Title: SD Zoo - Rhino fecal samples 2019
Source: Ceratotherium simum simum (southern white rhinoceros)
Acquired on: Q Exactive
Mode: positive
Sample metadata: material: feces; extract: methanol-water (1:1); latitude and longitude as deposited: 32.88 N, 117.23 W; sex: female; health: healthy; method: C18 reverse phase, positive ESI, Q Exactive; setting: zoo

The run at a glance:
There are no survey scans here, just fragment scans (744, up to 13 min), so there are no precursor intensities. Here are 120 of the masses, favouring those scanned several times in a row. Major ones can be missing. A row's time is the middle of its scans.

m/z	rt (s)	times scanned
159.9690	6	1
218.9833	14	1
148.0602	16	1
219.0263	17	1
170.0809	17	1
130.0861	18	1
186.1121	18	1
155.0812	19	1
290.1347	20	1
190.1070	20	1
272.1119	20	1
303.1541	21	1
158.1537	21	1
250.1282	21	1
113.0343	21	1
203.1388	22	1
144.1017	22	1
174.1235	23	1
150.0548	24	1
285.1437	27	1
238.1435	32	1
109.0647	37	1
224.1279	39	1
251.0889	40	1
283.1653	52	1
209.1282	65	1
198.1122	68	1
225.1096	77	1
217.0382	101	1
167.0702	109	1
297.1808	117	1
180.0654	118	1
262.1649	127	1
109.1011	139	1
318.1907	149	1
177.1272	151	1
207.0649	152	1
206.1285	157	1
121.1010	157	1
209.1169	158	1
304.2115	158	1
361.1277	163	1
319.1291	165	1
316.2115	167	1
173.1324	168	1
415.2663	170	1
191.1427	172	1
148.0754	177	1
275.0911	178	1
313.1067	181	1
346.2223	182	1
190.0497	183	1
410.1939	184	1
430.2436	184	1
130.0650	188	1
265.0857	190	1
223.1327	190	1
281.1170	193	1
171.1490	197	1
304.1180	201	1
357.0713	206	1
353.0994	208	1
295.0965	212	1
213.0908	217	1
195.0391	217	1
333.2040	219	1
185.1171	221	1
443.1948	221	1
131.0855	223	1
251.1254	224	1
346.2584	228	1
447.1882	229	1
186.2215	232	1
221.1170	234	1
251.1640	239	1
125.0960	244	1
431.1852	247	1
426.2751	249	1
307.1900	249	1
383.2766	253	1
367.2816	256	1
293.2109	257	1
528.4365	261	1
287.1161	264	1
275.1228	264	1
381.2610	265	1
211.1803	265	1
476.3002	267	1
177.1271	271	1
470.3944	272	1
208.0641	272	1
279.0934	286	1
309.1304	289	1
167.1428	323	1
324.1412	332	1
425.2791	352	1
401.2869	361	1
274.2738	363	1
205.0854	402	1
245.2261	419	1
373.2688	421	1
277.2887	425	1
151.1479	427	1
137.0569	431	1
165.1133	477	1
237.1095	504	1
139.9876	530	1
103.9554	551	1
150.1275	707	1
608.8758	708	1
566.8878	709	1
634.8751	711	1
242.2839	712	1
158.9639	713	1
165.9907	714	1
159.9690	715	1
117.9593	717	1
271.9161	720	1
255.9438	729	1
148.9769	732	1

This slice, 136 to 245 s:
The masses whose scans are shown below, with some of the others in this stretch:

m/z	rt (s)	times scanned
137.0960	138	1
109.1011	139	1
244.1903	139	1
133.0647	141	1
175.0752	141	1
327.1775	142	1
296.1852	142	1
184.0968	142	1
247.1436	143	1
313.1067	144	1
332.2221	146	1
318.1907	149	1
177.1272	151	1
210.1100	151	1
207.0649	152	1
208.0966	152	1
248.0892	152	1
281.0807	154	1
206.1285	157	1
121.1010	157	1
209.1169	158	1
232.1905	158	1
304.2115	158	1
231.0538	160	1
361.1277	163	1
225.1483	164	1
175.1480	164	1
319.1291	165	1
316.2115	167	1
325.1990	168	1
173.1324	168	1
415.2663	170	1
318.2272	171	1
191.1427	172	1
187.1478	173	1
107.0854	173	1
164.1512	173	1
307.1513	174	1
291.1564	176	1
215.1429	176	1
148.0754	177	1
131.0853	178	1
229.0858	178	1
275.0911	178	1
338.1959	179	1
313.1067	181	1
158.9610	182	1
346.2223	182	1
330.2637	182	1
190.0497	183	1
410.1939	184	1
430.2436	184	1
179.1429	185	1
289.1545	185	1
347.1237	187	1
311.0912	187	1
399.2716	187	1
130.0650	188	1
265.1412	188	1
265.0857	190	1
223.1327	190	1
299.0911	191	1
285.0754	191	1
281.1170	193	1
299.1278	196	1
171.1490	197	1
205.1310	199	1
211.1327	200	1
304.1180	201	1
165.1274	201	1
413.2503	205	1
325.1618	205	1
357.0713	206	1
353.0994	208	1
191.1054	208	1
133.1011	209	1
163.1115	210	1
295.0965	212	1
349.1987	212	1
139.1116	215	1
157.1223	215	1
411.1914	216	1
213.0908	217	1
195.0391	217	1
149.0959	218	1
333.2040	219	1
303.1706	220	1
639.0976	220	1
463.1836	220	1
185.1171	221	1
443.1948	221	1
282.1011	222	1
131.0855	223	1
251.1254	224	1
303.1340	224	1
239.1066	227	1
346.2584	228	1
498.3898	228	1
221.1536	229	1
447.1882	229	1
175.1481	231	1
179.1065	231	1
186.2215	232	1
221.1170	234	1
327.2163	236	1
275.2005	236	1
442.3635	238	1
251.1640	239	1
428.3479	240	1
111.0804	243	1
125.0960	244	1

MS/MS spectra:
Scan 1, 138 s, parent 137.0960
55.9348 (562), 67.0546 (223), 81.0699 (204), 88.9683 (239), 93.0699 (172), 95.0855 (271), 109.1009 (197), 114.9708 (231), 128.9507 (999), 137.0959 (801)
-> Composition C9H13O+; not identified further.

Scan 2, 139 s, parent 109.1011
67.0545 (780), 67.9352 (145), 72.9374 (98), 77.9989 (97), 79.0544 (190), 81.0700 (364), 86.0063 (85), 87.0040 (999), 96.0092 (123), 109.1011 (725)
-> Composition C8H13+; not identified further. This scan alone may not settle the call. (p = 0.98).
Assigned peaks:
  67.0545 C5H7+
  79.0544 C6H7+
  81.0700 C6H9+
  109.1011 C8H13+ (precursor)

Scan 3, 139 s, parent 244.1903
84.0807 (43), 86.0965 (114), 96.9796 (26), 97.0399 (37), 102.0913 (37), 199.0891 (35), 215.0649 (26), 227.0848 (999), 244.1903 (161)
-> Composition C13H26NO3+; not identified further. This scan alone may not settle the call. Much of the strong signal is not assigned to this ion.

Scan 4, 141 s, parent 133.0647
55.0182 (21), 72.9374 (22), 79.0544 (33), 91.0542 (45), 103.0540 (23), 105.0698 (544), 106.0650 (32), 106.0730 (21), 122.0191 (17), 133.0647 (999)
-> Composition C9H9O+; not identified further. (p = 1.00).
Assigned peaks:
  79.0544 C6H7+
  91.0542 C7H7+
  103.0540 C8H7+
  105.0698 C8H9+
  133.0647 C9H9O+ (precursor)

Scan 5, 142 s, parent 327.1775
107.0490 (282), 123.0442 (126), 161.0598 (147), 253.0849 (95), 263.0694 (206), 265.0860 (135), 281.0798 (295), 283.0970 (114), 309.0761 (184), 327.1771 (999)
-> Small ions: 123.0442 C7H7O2+, 107.0490 C7H7O+.

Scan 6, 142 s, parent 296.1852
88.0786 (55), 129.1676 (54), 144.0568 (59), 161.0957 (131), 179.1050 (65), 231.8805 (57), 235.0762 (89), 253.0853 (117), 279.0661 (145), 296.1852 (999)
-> Tentative composition C16H26NO4+. This scan alone may not settle the call.

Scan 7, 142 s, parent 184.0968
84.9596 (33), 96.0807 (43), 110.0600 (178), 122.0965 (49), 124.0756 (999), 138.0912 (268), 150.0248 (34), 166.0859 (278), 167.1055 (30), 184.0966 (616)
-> Likely formula C9H13NO3 ([M+H]+, ion C9H14NO3+). (p = 0.91).
Assigned peaks:
  96.0807 C6H10N+
  110.0600 C6H8NO+
  122.0965 C8H12N+
  124.0756 C7H10NO+
  138.0912 C8H12NO+
  166.0859 C9H12NO2+
  184.0966 C9H14NO3+ (precursor)
Structure candidates for C9H13NO3 [M+H]+, most likely first:
  CC1(C)OC(=O)C2C(=O)NCCC21: 0.07
  O=C(O)CC12CCCN1C(=O)CC2 (in silico): 0.04
  not listed: 0.89

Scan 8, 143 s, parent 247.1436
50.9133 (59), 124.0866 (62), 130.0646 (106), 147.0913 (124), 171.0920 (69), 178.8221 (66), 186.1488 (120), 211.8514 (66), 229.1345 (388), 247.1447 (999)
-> Composition C14H19N2O2+; not identified further. This scan alone may not settle the call.

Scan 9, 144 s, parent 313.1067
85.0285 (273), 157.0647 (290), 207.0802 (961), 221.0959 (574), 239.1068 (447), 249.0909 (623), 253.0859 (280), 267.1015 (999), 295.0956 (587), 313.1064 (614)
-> Composition C18H17O5+; not identified further. (p = 1.00).
Assigned peaks:
  85.0285 C4H5O2+
  157.0647 C11H9O+
  207.0802 C15H11O+
  221.0959 C16H13O+
  239.1068 C16H15O2+
  249.0909 C17H13O2+
  253.0859 C16H13O3+
  267.1015 C17H15O3+
  295.0956 C18H15O4+
  313.1064 C18H17O5+ (precursor)

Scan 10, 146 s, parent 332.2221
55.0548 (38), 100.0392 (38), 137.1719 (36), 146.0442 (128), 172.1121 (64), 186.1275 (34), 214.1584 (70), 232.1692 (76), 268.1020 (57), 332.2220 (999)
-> Tentative composition C20H30NO3+. This scan alone may not settle the call. (p = 0.80).
Assigned peaks:
  55.0548 C4H7+
  100.0392 C4H6NO2+
  172.1121 C12H14N+
  186.1275 C13H16N+
  214.1584 C15H20N+
  232.1692 C15H22NO+
  332.2220 C20H30NO3+ (precursor)

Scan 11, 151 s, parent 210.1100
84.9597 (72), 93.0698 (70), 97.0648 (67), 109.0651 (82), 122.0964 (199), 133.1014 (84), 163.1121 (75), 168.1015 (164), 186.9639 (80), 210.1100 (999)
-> Small ions: 97.0648 C6H9O+.

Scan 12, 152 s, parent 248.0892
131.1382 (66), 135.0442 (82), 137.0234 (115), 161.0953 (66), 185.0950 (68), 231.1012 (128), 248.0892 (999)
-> Tentative composition C11H15NNaO4+. This ion alone may not settle the call.

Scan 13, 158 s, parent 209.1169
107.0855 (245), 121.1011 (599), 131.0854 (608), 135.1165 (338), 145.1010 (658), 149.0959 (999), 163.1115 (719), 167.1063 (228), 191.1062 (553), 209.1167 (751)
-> Tentatively 12-hydroxyjasmonic acid, O=C(O)CC1CCC(=O)C1CC=CCCO or a related isomer (C12H18O4, [M+H-H2O]+). (p = 0.63).
Assigned peaks:
  107.0855 C8H11+
  121.1011 C9H13+
  131.0854 C10H11+
  135.1165 C10H15+
  145.1010 C11H13+
  149.0959 C10H13O+
  163.1115 C11H15O+
  167.1063 C10H15O2+
  191.1062 C12H15O2+
  209.1167 C12H17O3+ (precursor)
Structure candidates for C12H18O4 [M+H-H2O]+, most likely first:
  12-hydroxyjasmonic acid, O=C(O)CC1CCC(=O)C1CC=CCCO: 0.22
  4'-hydroxyjasmonic acid, CC(O)C=CCC1C(=O)CCC1CC(=O)O: 0.06
  not listed: 0.72

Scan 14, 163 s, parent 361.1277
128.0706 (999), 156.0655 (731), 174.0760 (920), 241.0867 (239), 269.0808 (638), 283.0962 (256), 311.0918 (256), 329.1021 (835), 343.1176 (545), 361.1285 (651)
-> Tentative composition C19H21O7+. (p = 0.56).
Assigned peaks:
  241.0867 C15H13O3+
  269.0808 C16H13O4+
  283.0962 C17H15O4+
  311.0918 C18H15O5+
  329.1021 C18H17O6+
  343.1176 C19H19O6+
  361.1285 C19H21O7+ (precursor)

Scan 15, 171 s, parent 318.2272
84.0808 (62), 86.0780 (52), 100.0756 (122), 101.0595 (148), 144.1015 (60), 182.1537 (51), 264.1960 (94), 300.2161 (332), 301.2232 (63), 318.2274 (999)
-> Likely formula C16H31NO5 ([M+H]+, ion C16H32NO5+). (p = 0.94).
Assigned peaks:
  84.0808 C5H10N+
  100.0756 C5H10NO+
  101.0595 C5H9O2+
  144.1015 C7H14NO2+
  182.1537 C11H20NO+
  264.1960 C16H26NO2+
  300.2161 C16H30NO4+
  318.2274 C16H32NO5+ (precursor)

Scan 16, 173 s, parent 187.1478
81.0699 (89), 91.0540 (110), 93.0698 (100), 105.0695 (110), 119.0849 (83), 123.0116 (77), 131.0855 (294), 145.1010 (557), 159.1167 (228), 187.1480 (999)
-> Composition C14H19+; not identified further. (p = 1.00).
Assigned peaks:
  81.0699 C6H9+
  91.0540 C7H7+
  93.0698 C7H9+
  105.0695 C8H9+
  119.0849 C9H11+
  131.0855 C10H11+
  145.1010 C11H13+
  159.1167 C12H15+
  187.1480 C14H19+ (precursor)

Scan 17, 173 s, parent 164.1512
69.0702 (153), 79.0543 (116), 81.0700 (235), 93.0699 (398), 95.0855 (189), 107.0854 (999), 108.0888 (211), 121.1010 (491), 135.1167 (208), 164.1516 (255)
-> Composition C12H19+; not identified further. What was isolated is the M+1 isotope of that ion. (p = 0.98)

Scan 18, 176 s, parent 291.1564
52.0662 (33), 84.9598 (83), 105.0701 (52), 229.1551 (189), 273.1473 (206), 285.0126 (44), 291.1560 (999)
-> Likely formula C15H24O4 ([M+Na]+, ion C15H24NaO4+).

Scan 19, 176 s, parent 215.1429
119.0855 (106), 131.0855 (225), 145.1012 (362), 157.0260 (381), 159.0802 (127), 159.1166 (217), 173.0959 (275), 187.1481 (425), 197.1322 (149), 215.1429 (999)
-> Composition C15H19O+; not identified further. (p = 1.00).
Assigned peaks:
  119.0855 C9H11+
  131.0855 C10H11+
  145.1012 C11H13+
  159.0802 C11H11O+
  159.1166 C12H15+
  173.0959 C12H13O+
  187.1481 C14H19+
  197.1322 C15H17+
  215.1429 C15H19O+ (precursor)

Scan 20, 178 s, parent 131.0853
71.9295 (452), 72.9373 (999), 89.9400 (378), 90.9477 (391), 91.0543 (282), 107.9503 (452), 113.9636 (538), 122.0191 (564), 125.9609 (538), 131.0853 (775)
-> Tentative composition C10H11+. Much of the strong signal is not assigned to this ion.

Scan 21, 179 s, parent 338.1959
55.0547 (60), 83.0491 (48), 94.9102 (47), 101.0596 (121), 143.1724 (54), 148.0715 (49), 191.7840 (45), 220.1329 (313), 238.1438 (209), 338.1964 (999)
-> Tentative composition C18H28NO5+. This scan alone may not settle the call. (p = 0.85).
Assigned peaks:
  55.0547 C4H7+
  83.0491 C5H7O+
  101.0596 C5H9O2+
  220.1329 C13H18NO2+
  238.1438 C13H20NO3+
  338.1964 C18H28NO5+ (precursor)
Structure candidates for C18H27NO5 [M+H]+, most likely first:
  Neosarranicine, CC=C(C)C(=O)OC1CCN2CCC(COC(=O)C(=CC)CO)C12: 0.10
  3,6-tigloyloxy-7-hydroxytropane, CC=C(C)C(=O)OC1CC2C(O)C(OC(=O)C(C)=CC)C(C1)N2C: 0.04
  not listed: 0.86

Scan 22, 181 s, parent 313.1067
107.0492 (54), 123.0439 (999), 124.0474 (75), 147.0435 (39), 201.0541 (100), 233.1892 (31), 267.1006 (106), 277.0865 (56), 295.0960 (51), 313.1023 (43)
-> Likely formula C18H16O5 ([M+H]+, ion C18H17O5+). This scan alone may not settle the call. (p = 0.80).
Assigned peaks:
  107.0492 C7H7O+
  123.0439 C7H7O2+
  201.0541 C12H9O3+
  267.1006 C17H15O3+
  277.0865 C18H13O3+
  295.0960 C18H15O4+

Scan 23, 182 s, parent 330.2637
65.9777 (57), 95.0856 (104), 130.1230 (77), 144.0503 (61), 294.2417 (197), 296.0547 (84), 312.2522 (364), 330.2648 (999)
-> Composition C18H36NO4+; not identified further. (p = 0.99).
Assigned peaks:
  95.0856 C7H11+
  130.1230 C7H16NO+
  294.2417 C18H32NO2+
  312.2522 C18H34NO3+
  330.2648 C18H36NO4+ (precursor)

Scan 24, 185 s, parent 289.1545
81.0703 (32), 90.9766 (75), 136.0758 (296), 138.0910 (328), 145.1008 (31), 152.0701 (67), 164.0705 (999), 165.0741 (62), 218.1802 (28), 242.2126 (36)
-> Composition C16H21N2O3+; not identified further. (p = 1.00).
Assigned peaks:
  136.0758 C8H10NO+
  138.0910 C8H12NO+
  152.0701 C8H10NO2+
  164.0705 C9H10NO2+

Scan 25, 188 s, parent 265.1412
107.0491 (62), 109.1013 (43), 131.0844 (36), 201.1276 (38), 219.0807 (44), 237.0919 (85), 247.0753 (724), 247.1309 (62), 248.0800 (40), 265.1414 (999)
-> Small ions: 109.1013 C8H13+.

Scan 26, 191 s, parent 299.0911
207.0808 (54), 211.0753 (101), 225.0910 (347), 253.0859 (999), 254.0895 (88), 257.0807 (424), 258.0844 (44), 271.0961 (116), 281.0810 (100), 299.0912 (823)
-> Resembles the [M+H]+ spectrum of Isoxepac (O=C(O)Cc1ccc2c(c1)C(=O)c1ccccc1CO2, m/z 269.0808); the precursor differs by +CH2O. Ion C17H15O5+, neutral C17H14O5. The formula is firmer than the structure.
Assigned peaks:
  207.0808 C15H11O+
  211.0753 C14H11O2+
  225.0910 C15H13O2+
  253.0859 C16H13O3+
  257.0807 C15H13O4+
  299.0912 C17H15O5+ (precursor)

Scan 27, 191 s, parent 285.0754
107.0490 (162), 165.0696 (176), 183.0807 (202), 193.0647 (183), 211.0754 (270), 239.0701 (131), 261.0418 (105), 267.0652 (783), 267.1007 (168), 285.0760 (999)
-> Composition C16H13O5+; not identified further. (p = 1.00).
Assigned peaks:
  107.0490 C7H7O+
  165.0696 C13H9+
  183.0807 C13H11O+
  193.0647 C14H9O+
  211.0754 C14H11O2+
  239.0701 C15H11O3+
  267.0652 C16H11O4+
  285.0760 C16H13O5+ (precursor)
Structure candidates for C16H12O5 [M+H]+, most likely first:
  brazilein, O=C1C=C2CC3(O)COc4cc(O)ccc4C3=C2C=C1O: 0.15
  not listed: 0.85

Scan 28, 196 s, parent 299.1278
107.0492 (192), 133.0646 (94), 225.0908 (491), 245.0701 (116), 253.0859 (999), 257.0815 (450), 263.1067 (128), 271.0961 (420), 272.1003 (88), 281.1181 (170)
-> Likely formula C18H18O4 ([M+H]+, ion C18H19O4+). (p = 0.74).
Assigned peaks:
  107.0492 C7H7O+
  133.0646 C9H9O+
  225.0908 C15H13O2+
  253.0859 C16H13O3+
  257.0815 C15H13O4+
  263.1067 C18H15O2+
  271.0961 C16H15O4+
  281.1181 C18H17O3+

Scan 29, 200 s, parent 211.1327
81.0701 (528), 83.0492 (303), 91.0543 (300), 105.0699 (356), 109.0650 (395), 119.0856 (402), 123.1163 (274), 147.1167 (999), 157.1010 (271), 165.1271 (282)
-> Composition C12H19O3+; not identified further. (p = 1.00).
Assigned peaks:
  81.0701 C6H9+
  83.0492 C5H7O+
  91.0543 C7H7+
  105.0699 C8H9+
  109.0650 C7H9O+
  119.0856 C9H11+
  123.1163 C9H15+
  147.1167 C11H15+
  157.1010 C12H13+
  165.1271 C11H17O+

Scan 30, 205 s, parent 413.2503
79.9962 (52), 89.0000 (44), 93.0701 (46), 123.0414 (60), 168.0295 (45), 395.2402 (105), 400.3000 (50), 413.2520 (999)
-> Tentative composition C20H38NaO7+. (p = 0.53).
Assigned peaks:
  93.0701 C7H9+
  123.0414 C5H8NaO2+
  395.2402 C20H36NaO6+
  413.2520 C20H38NaO7+ (precursor)
Structure candidates for C20H38O7 [M+Na]+, most likely first:
  Bis[6-(3,4,7-trihydroxy-3, 7-dimethyloctenyl) ether, C=CC(C)(O)C(O)CC(OC(CC(O)C(C)(O)C=C)C(C)(C)O)C(C)(C)O: 0.12
  not listed: 0.88

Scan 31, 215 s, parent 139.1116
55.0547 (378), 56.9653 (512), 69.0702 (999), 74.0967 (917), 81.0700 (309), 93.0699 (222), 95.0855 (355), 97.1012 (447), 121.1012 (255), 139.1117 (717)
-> Composition C9H15O+; not identified further. (p = 1.00).
Assigned peaks:
  55.0547 C4H7+
  69.0702 C5H9+
  81.0700 C6H9+
  93.0699 C7H9+
  95.0855 C7H11+
  97.1012 C7H13+
  121.1012 C9H13+
  139.1117 C9H15O+ (precursor)
Structure candidates, most likely first:
  Trans,cis-2,6-Nonadienal, CCC=CCCC=CC=O as [M+H]+: 0.10
  4-Hydroxynonenal, CCCCCC(O)C=CC=O as [M+H-H2O]+: 0.05
  2-prop-2-enylcyclohexan-1-one, C=CCC1CCCCC1=O as [M+H]+: 0.03
  not listed: 0.82

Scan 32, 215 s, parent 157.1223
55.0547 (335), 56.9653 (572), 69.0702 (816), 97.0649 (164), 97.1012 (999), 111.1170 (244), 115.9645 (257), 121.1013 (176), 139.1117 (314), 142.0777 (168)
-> Likely formula C9H16O2 ([M+H]+, ion C9H17O2+). (p = 0.95).
Assigned peaks:
  55.0547 C4H7+
  69.0702 C5H9+
  97.0649 C6H9O+
  97.1012 C7H13+
  111.1170 C8H15+
  121.1013 C9H13+
  139.1117 C9H15O+

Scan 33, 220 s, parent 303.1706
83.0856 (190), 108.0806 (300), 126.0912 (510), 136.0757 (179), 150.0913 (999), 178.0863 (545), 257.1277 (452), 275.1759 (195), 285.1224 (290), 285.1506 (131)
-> Composition C17H23N2O3+; not identified further. This scan alone may not settle the call. (p = 0.97).
Assigned peaks:
  83.0856 C6H11+
  108.0806 C7H10N+
  126.0912 C7H12NO+
  136.0757 C8H10NO+
  150.0913 C9H12NO+
  178.0863 C10H12NO2+
  257.1277 C15H17N2O2+
  275.1759 C16H23N2O2+

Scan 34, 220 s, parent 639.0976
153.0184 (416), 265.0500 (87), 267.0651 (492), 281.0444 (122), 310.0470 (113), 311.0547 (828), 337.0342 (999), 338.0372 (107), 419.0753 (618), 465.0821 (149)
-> Likely formula C30H22O16 ([M+H]+, ion C30H23O16+). (p = 0.75).
Assigned peaks:
  153.0184 C7H5O4+
  265.0500 C16H9O4+
  267.0651 C16H11O4+
  281.0444 C16H9O5+
  310.0470 C17H10O6+•
  311.0547 C17H11O6+
  419.0753 C23H15O8+
  465.0821 C24H17O10+

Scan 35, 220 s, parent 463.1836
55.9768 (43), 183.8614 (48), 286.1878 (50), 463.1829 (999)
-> Composition C24H28N2NaO6+; not identified further. This ion alone may not settle the call.

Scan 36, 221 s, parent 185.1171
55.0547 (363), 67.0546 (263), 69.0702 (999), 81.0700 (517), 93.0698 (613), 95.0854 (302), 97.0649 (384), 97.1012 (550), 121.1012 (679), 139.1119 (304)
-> Composition C10H17O3+; not identified further. (p = 1.00).
Assigned peaks:
  55.0547 C4H7+
  67.0546 C5H7+
  69.0702 C5H9+
  81.0700 C6H9+
  93.0698 C7H9+
  95.0854 C7H11+
  97.0649 C6H9O+
  97.1012 C7H13+
  121.1012 C9H13+
  139.1119 C9H15O+

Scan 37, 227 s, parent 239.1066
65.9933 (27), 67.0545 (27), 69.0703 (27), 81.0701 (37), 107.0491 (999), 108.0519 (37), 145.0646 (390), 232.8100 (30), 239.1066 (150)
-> Composition C16H15O2+; not identified further. (p = 1.00).
Assigned peaks:
  107.0491 C7H7O+
  145.0646 C10H9O+
  239.1066 C16H15O2+ (precursor)

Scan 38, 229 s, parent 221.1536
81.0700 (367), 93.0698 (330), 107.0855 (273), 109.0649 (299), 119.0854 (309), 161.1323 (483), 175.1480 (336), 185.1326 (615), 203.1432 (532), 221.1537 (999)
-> Composition C14H21O2+; not identified further. (p = 0.99).
Assigned peaks:
  81.0700 C6H9+
  93.0698 C7H9+
  107.0855 C8H11+
  109.0649 C7H9O+
  119.0854 C9H11+
  161.1323 C12H17+
  175.1480 C13H19+
  185.1326 C14H17+
  203.1432 C14H19O+
  221.1537 C14H21O2+ (precursor)

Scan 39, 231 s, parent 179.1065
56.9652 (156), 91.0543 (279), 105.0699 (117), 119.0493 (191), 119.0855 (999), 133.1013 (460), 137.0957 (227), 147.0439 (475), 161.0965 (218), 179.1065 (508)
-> Likely formula C11H14O2 ([M+H]+, ion C11H15O2+). (p = 0.74).
Assigned peaks:
  91.0543 C7H7+
  105.0699 C8H9+
  119.0493 C8H7O+
  119.0855 C9H11+
  133.1013 C10H13+
  137.0957 C9H13O+
  161.0965 C11H13O+
  179.1065 C11H15O2+ (precursor)

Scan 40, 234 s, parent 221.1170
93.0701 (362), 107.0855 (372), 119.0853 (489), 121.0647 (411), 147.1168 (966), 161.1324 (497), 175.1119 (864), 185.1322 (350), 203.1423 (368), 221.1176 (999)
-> Likely formula C13H16O3 ([M+H]+, ion C13H17O3+). (p = 0.77).
Assigned peaks:
  93.0701 C7H9+
  107.0855 C8H11+
  119.0853 C9H11+
  121.0647 C8H9O+
  147.1168 C11H15+
  175.1119 C12H15O+
  221.1176 C13H17O3+ (precursor)

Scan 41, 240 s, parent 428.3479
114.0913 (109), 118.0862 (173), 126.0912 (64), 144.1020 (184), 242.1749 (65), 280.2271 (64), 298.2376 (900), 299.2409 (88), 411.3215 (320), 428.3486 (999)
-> Tentative composition C23H46N3O4+. (p = 0.82).
Assigned peaks:
  114.0913 C6H12NO+
  118.0862 C5H12NO2+
  126.0912 C7H12NO+
  144.1020 C7H14NO2+
  242.1749 C13H24NO3+
  280.2271 C17H30NO2+
  298.2376 C17H32NO3+
  411.3215 C23H43N2O4+
  428.3486 C23H46N3O4+ (precursor)
Structure candidates for C23H45N3O4 [M+H]+, most likely first:
  CC(=O)NCCCCNCCCNC(=O)CCCCCCCCCCCCC(=O)O (in silico): 0.18
  not listed: 0.82

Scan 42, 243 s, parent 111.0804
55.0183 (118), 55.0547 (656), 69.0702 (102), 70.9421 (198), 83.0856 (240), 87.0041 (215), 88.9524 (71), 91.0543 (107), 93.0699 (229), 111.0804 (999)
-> Composition C7H11O+; not identified further. (p = 0.98).
Assigned peaks:
  55.0183 C3H3O+
  55.0547 C4H7+
  69.0702 C5H9+
  83.0856 C6H11+
  93.0699 C7H9+
  111.0804 C7H11O+ (precursor)

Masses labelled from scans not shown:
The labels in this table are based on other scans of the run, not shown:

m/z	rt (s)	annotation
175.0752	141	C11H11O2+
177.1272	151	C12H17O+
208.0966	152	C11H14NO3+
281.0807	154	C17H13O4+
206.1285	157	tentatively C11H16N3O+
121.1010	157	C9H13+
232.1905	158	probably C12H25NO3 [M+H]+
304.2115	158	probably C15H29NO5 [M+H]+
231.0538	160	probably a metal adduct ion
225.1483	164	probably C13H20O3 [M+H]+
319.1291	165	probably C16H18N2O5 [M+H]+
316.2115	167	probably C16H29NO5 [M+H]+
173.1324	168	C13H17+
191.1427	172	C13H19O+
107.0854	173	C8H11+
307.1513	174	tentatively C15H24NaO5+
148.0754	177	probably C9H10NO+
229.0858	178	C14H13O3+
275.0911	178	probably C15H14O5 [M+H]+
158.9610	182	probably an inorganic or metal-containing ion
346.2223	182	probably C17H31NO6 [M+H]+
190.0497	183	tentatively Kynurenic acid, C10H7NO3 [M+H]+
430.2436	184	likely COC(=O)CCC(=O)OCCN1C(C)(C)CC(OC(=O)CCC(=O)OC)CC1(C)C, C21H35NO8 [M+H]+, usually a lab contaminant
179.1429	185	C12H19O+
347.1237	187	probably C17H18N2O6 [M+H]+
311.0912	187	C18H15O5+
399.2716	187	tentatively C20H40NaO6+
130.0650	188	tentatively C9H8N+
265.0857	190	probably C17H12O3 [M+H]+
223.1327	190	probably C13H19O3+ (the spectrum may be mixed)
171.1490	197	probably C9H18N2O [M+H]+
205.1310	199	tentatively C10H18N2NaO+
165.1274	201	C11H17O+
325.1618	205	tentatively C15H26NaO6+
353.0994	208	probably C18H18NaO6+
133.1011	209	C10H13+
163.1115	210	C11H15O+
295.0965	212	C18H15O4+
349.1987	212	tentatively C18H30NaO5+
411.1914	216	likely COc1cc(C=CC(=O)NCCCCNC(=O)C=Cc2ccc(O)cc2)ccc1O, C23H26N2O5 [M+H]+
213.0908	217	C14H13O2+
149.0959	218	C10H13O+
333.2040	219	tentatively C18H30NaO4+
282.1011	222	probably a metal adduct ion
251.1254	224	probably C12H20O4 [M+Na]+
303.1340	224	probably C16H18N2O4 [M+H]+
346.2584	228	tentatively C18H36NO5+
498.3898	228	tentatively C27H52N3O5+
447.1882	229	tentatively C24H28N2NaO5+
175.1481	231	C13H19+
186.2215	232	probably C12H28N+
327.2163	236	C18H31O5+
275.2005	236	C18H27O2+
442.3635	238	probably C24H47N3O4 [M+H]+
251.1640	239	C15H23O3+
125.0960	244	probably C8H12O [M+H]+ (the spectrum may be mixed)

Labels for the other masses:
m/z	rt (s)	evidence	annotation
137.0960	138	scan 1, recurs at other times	probably C9H13O+ (perhaps background, or a peak's tail)
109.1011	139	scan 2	probably C8H13+
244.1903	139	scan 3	probably C13H26NO3+ (the spectrum may be mixed)
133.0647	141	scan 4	C9H9O+
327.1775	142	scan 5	unknown
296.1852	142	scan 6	tentatively C16H26NO4+
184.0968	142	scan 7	probably C9H13NO3 [M+H]+
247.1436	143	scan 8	probably C14H19N2O2+
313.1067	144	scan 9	C18H17O5+
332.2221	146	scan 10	tentatively C20H30NO3+
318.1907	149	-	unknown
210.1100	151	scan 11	unknown
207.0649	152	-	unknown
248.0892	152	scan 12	tentatively C11H15NNaO4+
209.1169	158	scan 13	tentatively 12-hydroxyjasmonic acid or an isomer, C12H18O4 [M+H-H2O]+
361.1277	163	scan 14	tentatively C19H21O7+
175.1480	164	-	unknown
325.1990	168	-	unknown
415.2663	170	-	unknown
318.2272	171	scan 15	probably C16H31NO5 [M+H]+
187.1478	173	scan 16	C14H19+
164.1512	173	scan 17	perhaps an isotope peak of C12H19+
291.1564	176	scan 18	probably C15H24O4 [M+Na]+
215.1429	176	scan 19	C15H19O+
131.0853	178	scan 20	tentatively C10H11+ (the spectrum may be mixed)
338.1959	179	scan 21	tentatively C18H28NO5+
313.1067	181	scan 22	probably C18H16O5 [M+H]+
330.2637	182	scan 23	C18H36NO4+
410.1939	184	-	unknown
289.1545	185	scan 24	C16H21N2O3+
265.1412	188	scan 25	unknown
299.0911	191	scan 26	probably C17H14O5 [M+H]+
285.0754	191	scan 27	C16H13O5+
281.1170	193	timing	probably [M+H-H2O]+ of the molecule that gives 299.1278 (C18H18O4)
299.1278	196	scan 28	probably C18H18O4 [M+H]+
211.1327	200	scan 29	C12H19O3+
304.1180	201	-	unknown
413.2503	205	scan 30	tentatively C20H38NaO7+
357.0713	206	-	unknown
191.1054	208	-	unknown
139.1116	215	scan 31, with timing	probably [M+H-H2O]+ of the molecule that gives 157.1223 (C9H16O2)
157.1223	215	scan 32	probably C9H16O2 [M+H]+
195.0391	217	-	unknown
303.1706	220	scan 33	probably C17H23N2O3+
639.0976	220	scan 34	probably C30H22O16 [M+H]+
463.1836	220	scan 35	probably C24H28N2NaO6+
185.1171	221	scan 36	C10H17O3+
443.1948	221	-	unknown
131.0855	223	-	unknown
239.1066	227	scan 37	C16H15O2+
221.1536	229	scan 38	C14H21O2+
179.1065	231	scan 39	probably C11H14O2 [M+H]+
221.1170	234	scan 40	probably C13H16O3 [M+H]+
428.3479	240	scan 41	tentatively C23H46N3O4+
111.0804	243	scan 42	C7H11O+

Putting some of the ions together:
- At 196 s, 2 masses probably come from one molecule, C18H18O4: 299.1278 [M+H]+ and 281.1170 [M+H-H2O]+.
- At 215 s, 2 masses probably come from one molecule, C9H16O2: 157.1223 [M+H]+ and 139.1116 [M+H-H2O]+.